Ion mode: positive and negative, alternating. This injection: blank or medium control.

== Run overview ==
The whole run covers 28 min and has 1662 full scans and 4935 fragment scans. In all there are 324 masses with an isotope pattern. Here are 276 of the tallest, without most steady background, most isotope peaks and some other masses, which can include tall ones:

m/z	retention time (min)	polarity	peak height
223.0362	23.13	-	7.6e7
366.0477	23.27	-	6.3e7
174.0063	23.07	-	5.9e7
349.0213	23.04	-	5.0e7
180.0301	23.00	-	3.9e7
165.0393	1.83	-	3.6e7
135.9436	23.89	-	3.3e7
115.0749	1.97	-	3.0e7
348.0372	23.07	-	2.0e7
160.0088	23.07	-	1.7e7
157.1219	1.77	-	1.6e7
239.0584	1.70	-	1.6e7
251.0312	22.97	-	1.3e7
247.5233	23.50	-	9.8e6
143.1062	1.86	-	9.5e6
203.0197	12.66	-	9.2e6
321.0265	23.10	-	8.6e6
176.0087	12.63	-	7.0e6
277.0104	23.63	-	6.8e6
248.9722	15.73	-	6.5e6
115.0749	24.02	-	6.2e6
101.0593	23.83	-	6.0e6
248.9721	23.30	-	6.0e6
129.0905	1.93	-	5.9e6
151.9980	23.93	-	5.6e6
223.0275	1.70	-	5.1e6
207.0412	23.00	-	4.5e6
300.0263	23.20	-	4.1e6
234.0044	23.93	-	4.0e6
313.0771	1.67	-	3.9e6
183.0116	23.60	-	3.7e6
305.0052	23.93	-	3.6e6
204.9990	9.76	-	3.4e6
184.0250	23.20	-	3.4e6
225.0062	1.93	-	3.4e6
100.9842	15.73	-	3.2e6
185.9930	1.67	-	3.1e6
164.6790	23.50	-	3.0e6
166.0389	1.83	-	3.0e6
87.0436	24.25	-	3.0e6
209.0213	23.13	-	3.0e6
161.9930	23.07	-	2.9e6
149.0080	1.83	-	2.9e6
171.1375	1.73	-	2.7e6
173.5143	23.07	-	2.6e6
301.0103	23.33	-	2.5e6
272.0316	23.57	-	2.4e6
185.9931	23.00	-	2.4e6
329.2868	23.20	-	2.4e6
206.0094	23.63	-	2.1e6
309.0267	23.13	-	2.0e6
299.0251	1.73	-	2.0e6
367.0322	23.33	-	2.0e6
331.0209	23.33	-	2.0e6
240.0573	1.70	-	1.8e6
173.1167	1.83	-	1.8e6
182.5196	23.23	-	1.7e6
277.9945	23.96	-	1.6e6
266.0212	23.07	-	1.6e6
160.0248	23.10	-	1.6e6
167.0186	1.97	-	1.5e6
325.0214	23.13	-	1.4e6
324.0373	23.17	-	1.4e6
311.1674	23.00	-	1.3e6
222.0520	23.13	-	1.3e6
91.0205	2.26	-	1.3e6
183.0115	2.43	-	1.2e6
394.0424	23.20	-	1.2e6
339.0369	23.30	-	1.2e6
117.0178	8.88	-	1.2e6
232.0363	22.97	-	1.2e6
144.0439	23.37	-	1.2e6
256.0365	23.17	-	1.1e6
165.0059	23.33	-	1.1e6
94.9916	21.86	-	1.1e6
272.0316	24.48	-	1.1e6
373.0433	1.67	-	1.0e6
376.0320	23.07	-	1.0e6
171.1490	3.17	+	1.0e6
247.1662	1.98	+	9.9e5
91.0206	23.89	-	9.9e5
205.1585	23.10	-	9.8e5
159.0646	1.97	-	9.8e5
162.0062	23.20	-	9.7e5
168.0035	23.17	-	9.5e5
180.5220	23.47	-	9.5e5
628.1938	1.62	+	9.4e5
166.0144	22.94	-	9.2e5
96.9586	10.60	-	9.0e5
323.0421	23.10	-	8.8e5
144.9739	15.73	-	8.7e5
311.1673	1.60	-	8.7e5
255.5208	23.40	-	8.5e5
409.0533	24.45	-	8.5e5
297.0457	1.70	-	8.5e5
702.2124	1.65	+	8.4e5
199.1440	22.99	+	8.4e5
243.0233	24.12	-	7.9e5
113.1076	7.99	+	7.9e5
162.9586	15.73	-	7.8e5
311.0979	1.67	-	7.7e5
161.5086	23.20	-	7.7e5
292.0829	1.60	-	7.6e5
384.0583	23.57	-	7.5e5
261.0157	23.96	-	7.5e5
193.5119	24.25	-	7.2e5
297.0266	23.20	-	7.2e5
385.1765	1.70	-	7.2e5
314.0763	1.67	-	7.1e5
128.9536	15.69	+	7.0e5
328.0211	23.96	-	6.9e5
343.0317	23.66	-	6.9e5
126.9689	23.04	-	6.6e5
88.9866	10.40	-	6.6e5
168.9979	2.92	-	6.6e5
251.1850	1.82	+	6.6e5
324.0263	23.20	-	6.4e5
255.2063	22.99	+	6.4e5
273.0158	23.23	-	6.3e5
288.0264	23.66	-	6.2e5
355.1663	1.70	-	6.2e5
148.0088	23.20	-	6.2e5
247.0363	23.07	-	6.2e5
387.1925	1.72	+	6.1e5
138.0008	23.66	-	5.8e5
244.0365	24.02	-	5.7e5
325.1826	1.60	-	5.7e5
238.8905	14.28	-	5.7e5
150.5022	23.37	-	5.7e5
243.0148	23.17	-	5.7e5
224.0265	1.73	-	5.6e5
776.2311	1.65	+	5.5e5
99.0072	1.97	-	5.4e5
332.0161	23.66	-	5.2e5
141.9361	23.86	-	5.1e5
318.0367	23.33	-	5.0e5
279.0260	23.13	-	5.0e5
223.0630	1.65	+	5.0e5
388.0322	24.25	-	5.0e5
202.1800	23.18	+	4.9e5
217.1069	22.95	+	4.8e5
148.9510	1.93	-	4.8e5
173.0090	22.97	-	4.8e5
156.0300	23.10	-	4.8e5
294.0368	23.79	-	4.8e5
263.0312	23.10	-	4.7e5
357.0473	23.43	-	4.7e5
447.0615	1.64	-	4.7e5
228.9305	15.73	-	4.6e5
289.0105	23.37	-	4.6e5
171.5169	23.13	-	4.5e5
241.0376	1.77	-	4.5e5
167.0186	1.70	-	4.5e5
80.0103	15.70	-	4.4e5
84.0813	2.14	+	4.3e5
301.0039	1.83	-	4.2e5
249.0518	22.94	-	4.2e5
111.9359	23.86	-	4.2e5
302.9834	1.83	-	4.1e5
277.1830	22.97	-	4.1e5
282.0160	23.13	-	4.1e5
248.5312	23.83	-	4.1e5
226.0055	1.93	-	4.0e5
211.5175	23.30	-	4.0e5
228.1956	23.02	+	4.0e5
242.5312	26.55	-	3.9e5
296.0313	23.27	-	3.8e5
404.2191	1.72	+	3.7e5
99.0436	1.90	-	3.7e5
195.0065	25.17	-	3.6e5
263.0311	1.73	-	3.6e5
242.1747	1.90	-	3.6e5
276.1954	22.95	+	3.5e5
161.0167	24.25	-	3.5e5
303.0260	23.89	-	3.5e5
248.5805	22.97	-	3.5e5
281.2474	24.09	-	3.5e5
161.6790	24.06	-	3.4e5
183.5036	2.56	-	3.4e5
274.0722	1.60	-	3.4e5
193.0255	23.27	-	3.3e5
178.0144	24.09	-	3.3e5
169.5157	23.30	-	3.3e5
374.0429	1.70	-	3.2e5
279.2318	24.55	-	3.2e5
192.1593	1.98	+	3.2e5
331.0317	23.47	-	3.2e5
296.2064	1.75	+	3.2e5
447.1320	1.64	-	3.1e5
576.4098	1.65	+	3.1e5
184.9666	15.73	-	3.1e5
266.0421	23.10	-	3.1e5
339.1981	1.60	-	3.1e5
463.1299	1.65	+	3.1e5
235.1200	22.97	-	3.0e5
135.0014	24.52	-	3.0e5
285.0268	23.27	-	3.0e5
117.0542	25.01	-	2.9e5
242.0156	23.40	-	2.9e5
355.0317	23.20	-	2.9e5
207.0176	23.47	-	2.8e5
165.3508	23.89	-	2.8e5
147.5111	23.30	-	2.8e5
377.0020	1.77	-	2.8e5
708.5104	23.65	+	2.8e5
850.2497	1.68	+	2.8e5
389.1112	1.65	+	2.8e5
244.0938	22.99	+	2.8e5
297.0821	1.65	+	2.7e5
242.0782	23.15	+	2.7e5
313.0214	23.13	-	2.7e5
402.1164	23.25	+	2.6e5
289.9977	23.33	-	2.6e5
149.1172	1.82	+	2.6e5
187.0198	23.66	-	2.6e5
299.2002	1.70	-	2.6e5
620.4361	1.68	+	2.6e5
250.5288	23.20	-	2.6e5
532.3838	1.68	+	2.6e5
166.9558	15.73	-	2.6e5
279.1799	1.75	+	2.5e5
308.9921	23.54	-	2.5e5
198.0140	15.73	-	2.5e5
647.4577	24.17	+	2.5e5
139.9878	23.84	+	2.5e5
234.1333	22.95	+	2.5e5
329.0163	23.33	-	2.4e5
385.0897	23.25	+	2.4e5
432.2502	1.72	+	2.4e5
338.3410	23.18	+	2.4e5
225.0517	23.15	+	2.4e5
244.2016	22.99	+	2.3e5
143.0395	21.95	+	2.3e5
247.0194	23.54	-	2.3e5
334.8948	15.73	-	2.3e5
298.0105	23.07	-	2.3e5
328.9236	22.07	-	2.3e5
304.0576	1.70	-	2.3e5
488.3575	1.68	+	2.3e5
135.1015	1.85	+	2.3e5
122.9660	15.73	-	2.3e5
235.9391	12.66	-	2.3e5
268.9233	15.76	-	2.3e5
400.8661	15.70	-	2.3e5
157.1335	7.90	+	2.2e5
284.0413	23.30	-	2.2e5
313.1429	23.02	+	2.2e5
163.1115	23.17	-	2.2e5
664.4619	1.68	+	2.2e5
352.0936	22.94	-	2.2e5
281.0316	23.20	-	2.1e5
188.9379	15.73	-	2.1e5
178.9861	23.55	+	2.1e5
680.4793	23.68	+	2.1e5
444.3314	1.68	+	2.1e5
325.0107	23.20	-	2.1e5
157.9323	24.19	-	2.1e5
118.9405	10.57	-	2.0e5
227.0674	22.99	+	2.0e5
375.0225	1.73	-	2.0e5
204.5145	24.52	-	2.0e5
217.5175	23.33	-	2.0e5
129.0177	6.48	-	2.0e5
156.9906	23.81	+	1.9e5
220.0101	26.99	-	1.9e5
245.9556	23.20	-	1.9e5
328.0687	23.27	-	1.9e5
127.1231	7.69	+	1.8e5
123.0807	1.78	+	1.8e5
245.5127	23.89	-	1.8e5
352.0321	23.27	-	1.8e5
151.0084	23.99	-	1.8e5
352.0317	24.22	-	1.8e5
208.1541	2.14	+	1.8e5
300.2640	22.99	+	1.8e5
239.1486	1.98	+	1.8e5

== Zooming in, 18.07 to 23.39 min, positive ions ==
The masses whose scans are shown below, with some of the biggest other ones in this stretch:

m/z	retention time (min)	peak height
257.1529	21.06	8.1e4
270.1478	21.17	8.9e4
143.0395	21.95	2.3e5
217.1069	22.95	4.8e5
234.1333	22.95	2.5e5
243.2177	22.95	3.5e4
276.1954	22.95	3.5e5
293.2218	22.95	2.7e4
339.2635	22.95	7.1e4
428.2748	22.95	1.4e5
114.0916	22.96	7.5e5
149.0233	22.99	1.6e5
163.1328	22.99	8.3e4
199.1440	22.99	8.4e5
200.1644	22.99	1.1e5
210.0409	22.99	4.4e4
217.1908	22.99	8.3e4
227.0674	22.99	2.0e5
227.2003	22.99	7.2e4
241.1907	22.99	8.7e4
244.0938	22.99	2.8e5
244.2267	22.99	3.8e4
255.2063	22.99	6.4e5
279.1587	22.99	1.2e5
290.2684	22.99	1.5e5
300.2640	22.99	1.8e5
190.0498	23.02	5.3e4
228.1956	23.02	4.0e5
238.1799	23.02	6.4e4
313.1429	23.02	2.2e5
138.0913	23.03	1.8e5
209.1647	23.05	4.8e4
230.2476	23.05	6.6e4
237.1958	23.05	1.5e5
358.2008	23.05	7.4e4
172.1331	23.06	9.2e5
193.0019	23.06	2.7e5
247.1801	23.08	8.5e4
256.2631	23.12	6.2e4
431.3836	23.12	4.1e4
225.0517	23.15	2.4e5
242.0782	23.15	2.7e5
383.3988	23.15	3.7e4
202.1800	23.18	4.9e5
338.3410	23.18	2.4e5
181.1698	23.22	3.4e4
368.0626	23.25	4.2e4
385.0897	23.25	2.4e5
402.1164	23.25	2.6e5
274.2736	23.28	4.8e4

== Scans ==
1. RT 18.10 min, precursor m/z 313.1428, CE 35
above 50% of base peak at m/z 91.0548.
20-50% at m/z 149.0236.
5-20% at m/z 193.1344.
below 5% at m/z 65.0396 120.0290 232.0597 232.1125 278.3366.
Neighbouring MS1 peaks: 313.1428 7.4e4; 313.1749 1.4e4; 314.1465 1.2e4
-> [M+H]+ of C19H20O4; probably Benzyl butyl phthalate, CCCCOC(=O)c1ccccc1C(=O)OCc1ccccc1 or a near isomer. Confidence 0.86. Class: Benzene and substituted derivatives.
Peak formulas, by exact mass: 149.0236 C8H5O3+ (loss of C11H16O); 91.0548 C7H7+

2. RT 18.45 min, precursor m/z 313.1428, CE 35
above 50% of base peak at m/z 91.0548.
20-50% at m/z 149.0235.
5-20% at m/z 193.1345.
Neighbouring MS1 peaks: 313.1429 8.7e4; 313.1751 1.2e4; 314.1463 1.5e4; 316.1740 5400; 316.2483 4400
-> Benzyl butyl phthalate, CCCCOC(=O)c1ccccc1C(=O)OCc1ccccc1 or a close isomer (C19H20O4, [M+H]+). Confidence 0.94. Class: Benzene and substituted derivatives.
Peak formulas, by exact mass: 149.0235 C8H5O3+ (loss of C11H16O); 91.0548 C7H7+

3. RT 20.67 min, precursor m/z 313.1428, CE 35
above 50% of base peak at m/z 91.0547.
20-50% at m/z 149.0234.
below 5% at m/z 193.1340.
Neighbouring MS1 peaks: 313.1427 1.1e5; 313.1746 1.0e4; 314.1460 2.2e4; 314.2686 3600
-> [M+H]+ of C19H20O4; probably Benzyl butyl phthalate, CCCCOC(=O)c1ccccc1C(=O)OCc1ccccc1 or a near isomer. Confidence 0.86. Class: Benzene and substituted derivatives.
Peak formulas, by exact mass: 149.0234 C8H5O3+ (loss of C11H16O); 91.0547 C7H7+

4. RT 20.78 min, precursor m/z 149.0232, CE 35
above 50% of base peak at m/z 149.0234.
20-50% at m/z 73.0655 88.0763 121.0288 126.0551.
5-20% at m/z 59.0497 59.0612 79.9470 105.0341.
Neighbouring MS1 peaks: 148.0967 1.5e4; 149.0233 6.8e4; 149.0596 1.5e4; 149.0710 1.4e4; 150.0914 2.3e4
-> This mass peaks at the same time as that of scan 1, whose fragments include this mass, so it may be a piece broken off in the ion source. From this scan alone: Tentative composition C8H5O3+. May be an in-source fragment.

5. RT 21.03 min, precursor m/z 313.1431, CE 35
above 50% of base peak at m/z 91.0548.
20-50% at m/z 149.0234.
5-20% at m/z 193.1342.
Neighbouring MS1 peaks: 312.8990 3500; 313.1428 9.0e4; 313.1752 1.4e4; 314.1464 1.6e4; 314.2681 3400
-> [M+H]+ of C19H20O4; probably Benzyl butyl phthalate, CCCCOC(=O)c1ccccc1C(=O)OCc1ccccc1 or a near isomer. Confidence 0.86. Class: Benzene and substituted derivatives.
Peak formulas, by exact mass: 149.0234 C8H5O3+ (loss of C11H16O); 91.0548 C7H7+

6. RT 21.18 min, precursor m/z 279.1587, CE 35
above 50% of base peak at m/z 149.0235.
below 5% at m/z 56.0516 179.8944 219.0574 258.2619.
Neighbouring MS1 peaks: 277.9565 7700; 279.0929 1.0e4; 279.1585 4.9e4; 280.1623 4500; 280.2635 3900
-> Tentative composition C16H23O4+. Confidence 0.89.
Candidates for C16H22O4 [M+H]+, with the chance of each: Dibutyl phthalate, CCCCOC(=O)c1ccccc1C(=O)OCCCC 0.26; Diisobutyl phthalate, CC(C)COC(=O)c1ccccc1C(=O)OCC(C)C 0.05; Octyl hydrogen phthalate, CCCCCCCCOC(=O)c1ccccc1C(=O)O 0.04; MEHP, CCCCC(CC)COC(=O)c1ccccc1C(=O)O 0.04; not listed 0.61
Peak formulas, by exact mass: 149.0235 C8H5O3+ (loss of C8H18O)

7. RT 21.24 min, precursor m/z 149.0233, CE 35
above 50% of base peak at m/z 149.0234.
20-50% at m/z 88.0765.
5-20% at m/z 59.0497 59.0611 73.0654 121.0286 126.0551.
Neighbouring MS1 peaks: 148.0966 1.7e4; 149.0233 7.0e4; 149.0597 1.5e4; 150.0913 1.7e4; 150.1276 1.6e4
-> This mass peaks at the same time as that of scan 1, which has this ion among its fragments, so it may be a piece broken off in the ion source. Without that clue: Tentative composition C8H5O3+. May be an in-source fragment.

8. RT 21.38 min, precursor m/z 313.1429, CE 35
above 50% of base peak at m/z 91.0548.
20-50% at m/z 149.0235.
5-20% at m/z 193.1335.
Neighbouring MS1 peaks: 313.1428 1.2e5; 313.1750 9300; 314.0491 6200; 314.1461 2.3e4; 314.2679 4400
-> [M+H]+ of C19H20O4; probably Benzyl butyl phthalate, CCCCOC(=O)c1ccccc1C(=O)OCc1ccccc1 or a near isomer. Confidence 0.86. Class: Benzene and substituted derivatives.
Peak formulas, by exact mass: 149.0235 C8H5O3+ (loss of C11H16O); 91.0548 C7H7+

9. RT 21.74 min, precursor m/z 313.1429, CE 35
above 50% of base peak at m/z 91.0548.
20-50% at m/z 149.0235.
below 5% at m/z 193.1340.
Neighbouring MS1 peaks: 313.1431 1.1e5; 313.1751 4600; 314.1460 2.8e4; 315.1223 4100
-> [M+H]+ of C19H20O4; probably Benzyl butyl phthalate, CCCCOC(=O)c1ccccc1C(=O)OCc1ccccc1 or a near isomer. Confidence 0.86. Class: Benzene and substituted derivatives.
Peak formulas, by exact mass: 149.0235 C8H5O3+ (loss of C11H16O); 91.0548 C7H7+

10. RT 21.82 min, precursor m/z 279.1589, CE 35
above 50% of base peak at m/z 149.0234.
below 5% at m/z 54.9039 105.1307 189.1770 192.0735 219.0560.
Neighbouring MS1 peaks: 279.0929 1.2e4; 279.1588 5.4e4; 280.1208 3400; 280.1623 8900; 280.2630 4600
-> Composition C16H23O4+; not identified further. Confidence 0.94.
Candidates for C16H22O4 [M+H]+, with the chance of each: Dibutyl phthalate, CCCCOC(=O)c1ccccc1C(=O)OCCCC 0.22; Diisobutyl phthalate, CC(C)COC(=O)c1ccccc1C(=O)OCC(C)C 0.05; Octyl hydrogen phthalate, CCCCCCCCOC(=O)c1ccccc1C(=O)O 0.05; not listed 0.68
Peak formulas, by exact mass: 149.0234 C8H5O3+ (loss of C8H18O)

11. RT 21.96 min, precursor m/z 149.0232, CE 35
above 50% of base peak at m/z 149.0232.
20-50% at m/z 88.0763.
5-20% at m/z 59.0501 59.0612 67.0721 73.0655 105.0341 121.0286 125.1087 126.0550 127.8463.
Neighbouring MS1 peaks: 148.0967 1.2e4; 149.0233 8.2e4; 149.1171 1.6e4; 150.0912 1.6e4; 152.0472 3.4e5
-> This mass peaks at the same time as that of scan 1, whose fragments include this mass, so it may be a piece broken off in the ion source. Going by this scan only: Tentative composition C8H5O3+. The call may need more than this one scan.

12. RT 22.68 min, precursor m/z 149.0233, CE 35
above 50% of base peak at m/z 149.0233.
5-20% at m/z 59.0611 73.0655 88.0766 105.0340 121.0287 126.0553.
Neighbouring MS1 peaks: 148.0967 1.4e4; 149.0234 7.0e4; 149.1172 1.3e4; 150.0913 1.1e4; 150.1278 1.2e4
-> This mass peaks at the same time as that of scan 1, which has this ion among its fragments, so it may be a piece broken off in the ion source. From this scan alone: Tentative composition C8H5O3+. May be an in-source fragment.

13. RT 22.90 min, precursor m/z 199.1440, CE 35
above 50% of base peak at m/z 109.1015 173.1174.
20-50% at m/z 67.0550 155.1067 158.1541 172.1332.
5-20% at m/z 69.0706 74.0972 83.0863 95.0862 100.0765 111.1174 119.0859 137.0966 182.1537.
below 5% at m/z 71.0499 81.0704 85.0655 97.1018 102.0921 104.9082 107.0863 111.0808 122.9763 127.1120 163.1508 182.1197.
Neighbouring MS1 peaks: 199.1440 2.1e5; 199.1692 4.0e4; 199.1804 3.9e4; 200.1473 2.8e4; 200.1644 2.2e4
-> Composition C10H19N2O2+; not identified further. Confidence 0.96.
Peak formulas, by exact mass: 172.1332 C9H18NO2+ (loss of HCN); 155.1067 C9H15O2+ (loss of CH4N2); 137.0966 C9H13O+ (loss of CH6N2O); 127.1120 C8H15O+ (loss of C2H4N2O); 119.0859 C9H11+; 111.1174 C8H15+ (loss of C2H4N2O2); 109.1015 C8H13+ (loss of C2H6N2O2); 100.0765 C5H10NO+ (loss of C5H9NO); 95.0862 C7H11+ (loss of C3H8N2O2); 85.0655 C5H9O+ (loss of C5H10N2O); 83.0863 C6H11+ (loss of C4H8N2O2); 81.0704 C6H9+ (loss of C4H10N2O2); 74.0972 C4H12N+ (loss of C6H7NO2); 71.0499 C4H7O+ (loss of C6H12N2O); 69.0706 C5H9+ (loss of C5H10N2O2); 67.0550 C5H7+ (loss of C5H12N2O2)

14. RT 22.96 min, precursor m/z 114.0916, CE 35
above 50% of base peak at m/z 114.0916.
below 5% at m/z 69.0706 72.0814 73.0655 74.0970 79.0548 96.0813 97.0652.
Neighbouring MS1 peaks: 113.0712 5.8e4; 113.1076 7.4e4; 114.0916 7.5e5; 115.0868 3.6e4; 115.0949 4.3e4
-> Likely Caprolactam, OC1=NCCCCC1 (C6H11NO, [M+H]+). Confidence 0.71.
Candidates for C6H11NO [M+H]+, with the chance of each: Caprolactam, OC1=NCCCCC1 0.71; not listed 0.29
Peak formulas, by exact mass: 114.0916 precursor; 97.0652 C6H9O+ (loss of NH3); 96.0813 C6H10N+ (loss of H2O); 79.0548 C6H7+ (loss of H2O + NH3); 73.0655 C4H9O+ (loss of C2H3N); 72.0814 C4H10N+ (loss of C2H2O); 69.0706 C5H9+ (loss of CH3NO)

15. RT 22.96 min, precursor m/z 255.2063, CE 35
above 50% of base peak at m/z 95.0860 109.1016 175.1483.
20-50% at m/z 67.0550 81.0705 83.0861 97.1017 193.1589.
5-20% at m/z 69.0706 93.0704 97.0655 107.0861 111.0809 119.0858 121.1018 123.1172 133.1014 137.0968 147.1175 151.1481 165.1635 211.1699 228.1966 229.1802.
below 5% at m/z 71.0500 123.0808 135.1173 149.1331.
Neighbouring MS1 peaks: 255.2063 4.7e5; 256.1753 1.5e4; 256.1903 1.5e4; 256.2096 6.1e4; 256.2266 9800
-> Composition C14H27N2O2+; not identified further. Confidence 0.95.
Peak formulas, by exact mass: 228.1966 C13H26NO2+ (loss of HCN); 211.1699 C13H23O2+ (loss of CH4N2); 193.1589 C13H21O+ (loss of CH6N2O); 175.1483 C13H19+; 165.1635 C12H21+ (loss of C2H6N2O2); 151.1481 C11H19+ (loss of C3H8N2O2); 149.1331 C11H17+ (loss of C3H10N2O2); 147.1175 C11H15+; 137.0968 C9H13O+ (loss of C5H14N2O); 135.1173 C10H15+ (loss of C4H12N2O2); 133.1014 C10H13+; 123.1172 C9H15+ (loss of C5H12N2O2); 123.0808 C8H11O+ (loss of C6H16N2O); 121.1018 C9H13+ (loss of C5H14N2O2); 119.0858 C9H11+; 111.0809 C7H11O+ (loss of C7H16N2O); 109.1016 C8H13+ (loss of C6H14N2O2); 107.0861 C8H11+ (loss of C6H16N2O2); 97.1017 C7H13+ (loss of C7H14N2O2); 97.0655 C6H9O+ (loss of C8H18N2O); 95.0860 C7H11+ (loss of C7H16N2O2); 93.0704 C7H9+ (loss of C7H18N2O2); 83.0861 C6H11+ (loss of C8H16N2O2); 81.0705 C6H9+ (loss of C8H18N2O2); 71.0500 C4H7O+ (loss of C10H20N2O); 69.0706 C5H9+ (loss of C9H18N2O2); 67.0550 C5H7+ (loss of C9H20N2O2)

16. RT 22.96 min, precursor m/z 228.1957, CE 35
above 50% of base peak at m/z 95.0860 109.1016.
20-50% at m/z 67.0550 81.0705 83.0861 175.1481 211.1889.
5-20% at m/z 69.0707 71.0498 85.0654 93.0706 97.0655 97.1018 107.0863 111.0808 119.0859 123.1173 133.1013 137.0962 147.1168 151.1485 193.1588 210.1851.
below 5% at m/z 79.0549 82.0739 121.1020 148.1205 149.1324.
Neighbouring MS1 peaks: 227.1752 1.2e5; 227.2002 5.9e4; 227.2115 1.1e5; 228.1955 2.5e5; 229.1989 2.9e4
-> Ion C13H26NO2+, likely [M+H]+ of C13H25NO2; structure open. A better scan would help confirm this. Confidence 0.80.
Peak formulas, by exact mass: 210.1851 C13H24NO+ (loss of H2O); 193.1588 C13H21O+ (loss of H2O + NH3); 175.1481 C13H19+ (loss of 2 H2O + NH3); 151.1485 C11H19+ (loss of C2H7NO2); 149.1324 C11H17+; 147.1168 C11H15+; 133.1013 C10H13+; 123.1173 C9H15+ (loss of C4H11NO2); 121.1020 C9H13+; 119.0859 C9H11+; 111.0808 C7H11O+ (loss of C6H15NO); 109.1016 C8H13+ (loss of C5H13NO2); 107.0863 C8H11+; 97.1018 C7H13+ (loss of C6H13NO2); 97.0655 C6H9O+ (loss of C7H17NO); 95.0860 C7H11+ (loss of C6H15NO2); 93.0706 C7H9+; 85.0654 C5H9O+ (loss of C8H17NO); 83.0861 C6H11+ (loss of C7H15NO2); 81.0705 C6H9+ (loss of C7H17NO2); 79.0549 C6H7+; 71.0498 C4H7O+ (loss of C9H19NO); 69.0707 C5H9+ (loss of C8H17NO2); 67.0550 C5H7+ (loss of C8H19NO2)

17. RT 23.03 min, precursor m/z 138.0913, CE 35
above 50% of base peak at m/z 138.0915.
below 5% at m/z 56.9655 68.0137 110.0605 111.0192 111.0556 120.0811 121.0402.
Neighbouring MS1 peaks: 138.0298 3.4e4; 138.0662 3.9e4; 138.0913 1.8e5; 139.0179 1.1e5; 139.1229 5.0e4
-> Tentative composition C8H12NO+. The call may need more than this one scan.

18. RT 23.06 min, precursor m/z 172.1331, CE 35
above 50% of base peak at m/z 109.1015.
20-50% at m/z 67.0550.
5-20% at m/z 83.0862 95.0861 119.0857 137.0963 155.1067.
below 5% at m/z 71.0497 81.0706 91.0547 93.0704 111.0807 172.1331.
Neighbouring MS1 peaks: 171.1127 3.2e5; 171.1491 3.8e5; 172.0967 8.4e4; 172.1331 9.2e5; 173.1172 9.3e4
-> Composition C9H18NO2+; not identified further. Confidence 1.00.
Peak formulas, by exact mass: 172.1331 precursor; 155.1067 C9H15O2+ (loss of NH3); 137.0963 C9H13O+ (loss of H2O + NH3); 119.0857 C9H11+ (loss of 2 H2O + NH3); 109.1015 C8H13+ (loss of CH5NO2); 95.0861 C7H11+ (loss of C2H7NO2); 83.0862 C6H11+ (loss of C3H7NO2); 67.0550 C5H7+ (loss of C4H11NO2)

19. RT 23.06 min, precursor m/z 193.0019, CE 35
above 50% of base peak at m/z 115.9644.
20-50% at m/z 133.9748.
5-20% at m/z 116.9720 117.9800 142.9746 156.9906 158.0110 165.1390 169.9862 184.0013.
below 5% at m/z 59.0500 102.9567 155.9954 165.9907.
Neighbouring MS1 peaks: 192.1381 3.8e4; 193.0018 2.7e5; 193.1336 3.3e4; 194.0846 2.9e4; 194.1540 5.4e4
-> Reads as inorganic or metal-containing ion. Confidence 0.80.

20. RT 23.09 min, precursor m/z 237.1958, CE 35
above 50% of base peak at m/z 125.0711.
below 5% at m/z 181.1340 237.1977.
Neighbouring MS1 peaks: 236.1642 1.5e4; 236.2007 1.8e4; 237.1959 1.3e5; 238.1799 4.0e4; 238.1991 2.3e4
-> Ion C14H25N2O+, likely [M+H]+ of C14H24N2O; structure open. A better scan would help confirm this. Confidence 0.91.
Peak formulas, by exact mass: 237.1977 precursor; 125.0711 C6H9N2O+ (loss of C8H16)

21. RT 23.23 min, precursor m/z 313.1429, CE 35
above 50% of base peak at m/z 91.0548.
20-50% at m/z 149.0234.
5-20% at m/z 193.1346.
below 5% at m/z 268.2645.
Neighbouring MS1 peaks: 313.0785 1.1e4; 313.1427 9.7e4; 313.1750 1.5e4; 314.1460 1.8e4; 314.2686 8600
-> [M+H]+ of C19H20O4; probably Benzyl butyl phthalate, CCCCOC(=O)c1ccccc1C(=O)OCc1ccccc1 or a near isomer. Confidence 0.86. Class: Benzene and substituted derivatives.
Peak formulas, by exact mass: 149.0234 C8H5O3+ (loss of C11H16O); 91.0548 C7H7+

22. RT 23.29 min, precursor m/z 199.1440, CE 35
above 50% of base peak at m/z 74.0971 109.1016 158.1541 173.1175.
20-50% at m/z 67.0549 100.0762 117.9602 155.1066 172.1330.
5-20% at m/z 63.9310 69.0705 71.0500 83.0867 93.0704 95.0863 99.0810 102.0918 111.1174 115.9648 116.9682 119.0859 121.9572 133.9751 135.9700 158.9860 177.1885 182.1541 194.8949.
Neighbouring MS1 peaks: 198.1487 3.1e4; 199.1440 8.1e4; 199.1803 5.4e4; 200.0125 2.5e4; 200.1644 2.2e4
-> Composition C10H19N2O2+; not identified further. Confidence 0.96. The spectrum may be mixed.
Peak formulas, by exact mass: 172.1330 C9H18NO2+ (loss of HCN); 155.1066 C9H15O2+ (loss of CH4N2); 119.0859 C9H11+; 111.1174 C8H15+ (loss of C2H4N2O2); 109.1016 C8H13+ (loss of C2H6N2O2); 102.0918 C5H12NO+ (loss of C5H7NO); 100.0762 C5H10NO+ (loss of C5H9NO); 99.0810 C6H11O+ (loss of C4H8N2O); 95.0863 C7H11+ (loss of C3H8N2O2); 93.0704 C7H9+ (loss of C3H10N2O2); 83.0867 C6H11+ (loss of C4H8N2O2); 74.0971 C4H12N+ (loss of C6H7NO2); 71.0500 C4H7O+ (loss of C6H12N2O); 69.0705 C5H9+ (loss of C5H10N2O2); 67.0549 C5H7+ (loss of C5H12N2O2)

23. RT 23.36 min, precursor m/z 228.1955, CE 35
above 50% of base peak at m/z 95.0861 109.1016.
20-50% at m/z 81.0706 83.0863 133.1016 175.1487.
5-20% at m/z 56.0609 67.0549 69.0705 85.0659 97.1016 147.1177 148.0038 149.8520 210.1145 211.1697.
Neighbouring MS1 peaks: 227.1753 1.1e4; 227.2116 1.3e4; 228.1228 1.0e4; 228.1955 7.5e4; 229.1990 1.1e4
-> Composition C13H26NO2+; not identified further. Confidence 1.00.
Peak formulas, by exact mass: 211.1697 C13H23O2+ (loss of NH3); 175.1487 C13H19+ (loss of 2 H2O + NH3); 147.1177 C11H15+; 133.1016 C10H13+; 109.1016 C8H13+ (loss of C5H13NO2); 97.1016 C7H13+ (loss of C6H13NO2); 95.0861 C7H11+ (loss of C6H15NO2); 85.0659 C5H9O+ (loss of C8H17NO); 83.0863 C6H11+ (loss of C7H15NO2); 81.0706 C6H9+ (loss of C7H17NO2); 69.0705 C5H9+ (loss of C8H17NO2); 67.0549 C5H7+ (loss of C8H19NO2)

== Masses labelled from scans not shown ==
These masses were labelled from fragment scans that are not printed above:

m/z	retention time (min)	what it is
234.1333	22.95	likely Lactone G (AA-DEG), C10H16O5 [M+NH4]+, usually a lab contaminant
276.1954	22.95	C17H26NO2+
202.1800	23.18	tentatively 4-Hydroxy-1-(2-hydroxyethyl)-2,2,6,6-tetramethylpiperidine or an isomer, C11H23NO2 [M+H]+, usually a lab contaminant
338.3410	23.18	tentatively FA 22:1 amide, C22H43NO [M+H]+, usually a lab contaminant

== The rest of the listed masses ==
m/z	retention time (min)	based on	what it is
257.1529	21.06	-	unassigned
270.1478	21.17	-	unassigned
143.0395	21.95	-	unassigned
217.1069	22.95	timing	probably [M+H]+ of the molecule that gives 234.1333 (likely Lactone G (AA-DEG)), usually a lab contaminant
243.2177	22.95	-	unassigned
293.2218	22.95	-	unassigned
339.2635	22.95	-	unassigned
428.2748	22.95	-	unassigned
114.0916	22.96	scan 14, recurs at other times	likely Caprolactam, C6H11NO [M+H]+, usually a lab contaminant (perhaps background, or a peak's tail)
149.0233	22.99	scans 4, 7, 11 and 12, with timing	C8H5O3+, probably an in-source fragment of the molecule that gives 313.1429 (likely Benzyl butyl phthalate or an isomer), usually a lab contaminant
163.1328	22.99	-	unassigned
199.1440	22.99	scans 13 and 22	C10H19N2O2+
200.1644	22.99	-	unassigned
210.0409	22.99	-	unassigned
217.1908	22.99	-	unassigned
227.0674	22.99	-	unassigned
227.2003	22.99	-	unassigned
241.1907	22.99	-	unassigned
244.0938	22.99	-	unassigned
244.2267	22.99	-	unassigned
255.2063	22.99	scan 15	C14H27N2O2+
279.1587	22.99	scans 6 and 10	tentatively C16H23O4+
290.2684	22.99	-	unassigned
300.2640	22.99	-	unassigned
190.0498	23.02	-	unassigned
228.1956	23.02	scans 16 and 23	probably C13H25NO2 [M+H]+
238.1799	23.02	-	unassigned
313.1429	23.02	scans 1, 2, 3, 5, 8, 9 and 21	likely Benzyl butyl phthalate or an isomer, C19H20O4 [M+H]+, usually a lab contaminant
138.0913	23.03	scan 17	tentatively C8H12NO+
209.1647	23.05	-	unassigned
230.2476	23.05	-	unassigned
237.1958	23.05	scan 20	probably C14H24N2O [M+H]+
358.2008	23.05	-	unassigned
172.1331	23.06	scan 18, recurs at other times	C9H18NO2+ (perhaps background, or a peak's tail)
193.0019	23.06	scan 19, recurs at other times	probably an inorganic or metal-containing ion (perhaps background, or a peak's tail)
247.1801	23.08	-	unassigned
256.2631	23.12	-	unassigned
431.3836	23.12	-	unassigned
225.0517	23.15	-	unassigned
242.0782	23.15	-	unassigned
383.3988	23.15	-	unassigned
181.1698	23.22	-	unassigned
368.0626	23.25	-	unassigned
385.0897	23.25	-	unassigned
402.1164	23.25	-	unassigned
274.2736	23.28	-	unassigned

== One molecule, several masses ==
- At 22.95 min, 2 masses probably come from one molecule, likely Lactone G (AA-DEG) (C10H16O5), usually a lab contaminant: 234.1333 [M+NH4]+ and 217.1069 [M+H]+.
- At 23.02 min, 2 masses probably come from one molecule, likely Benzyl butyl phthalate or an isomer (C19H20O4), usually a lab contaminant: 313.1429 [M+H]+ and 149.0233 fragment.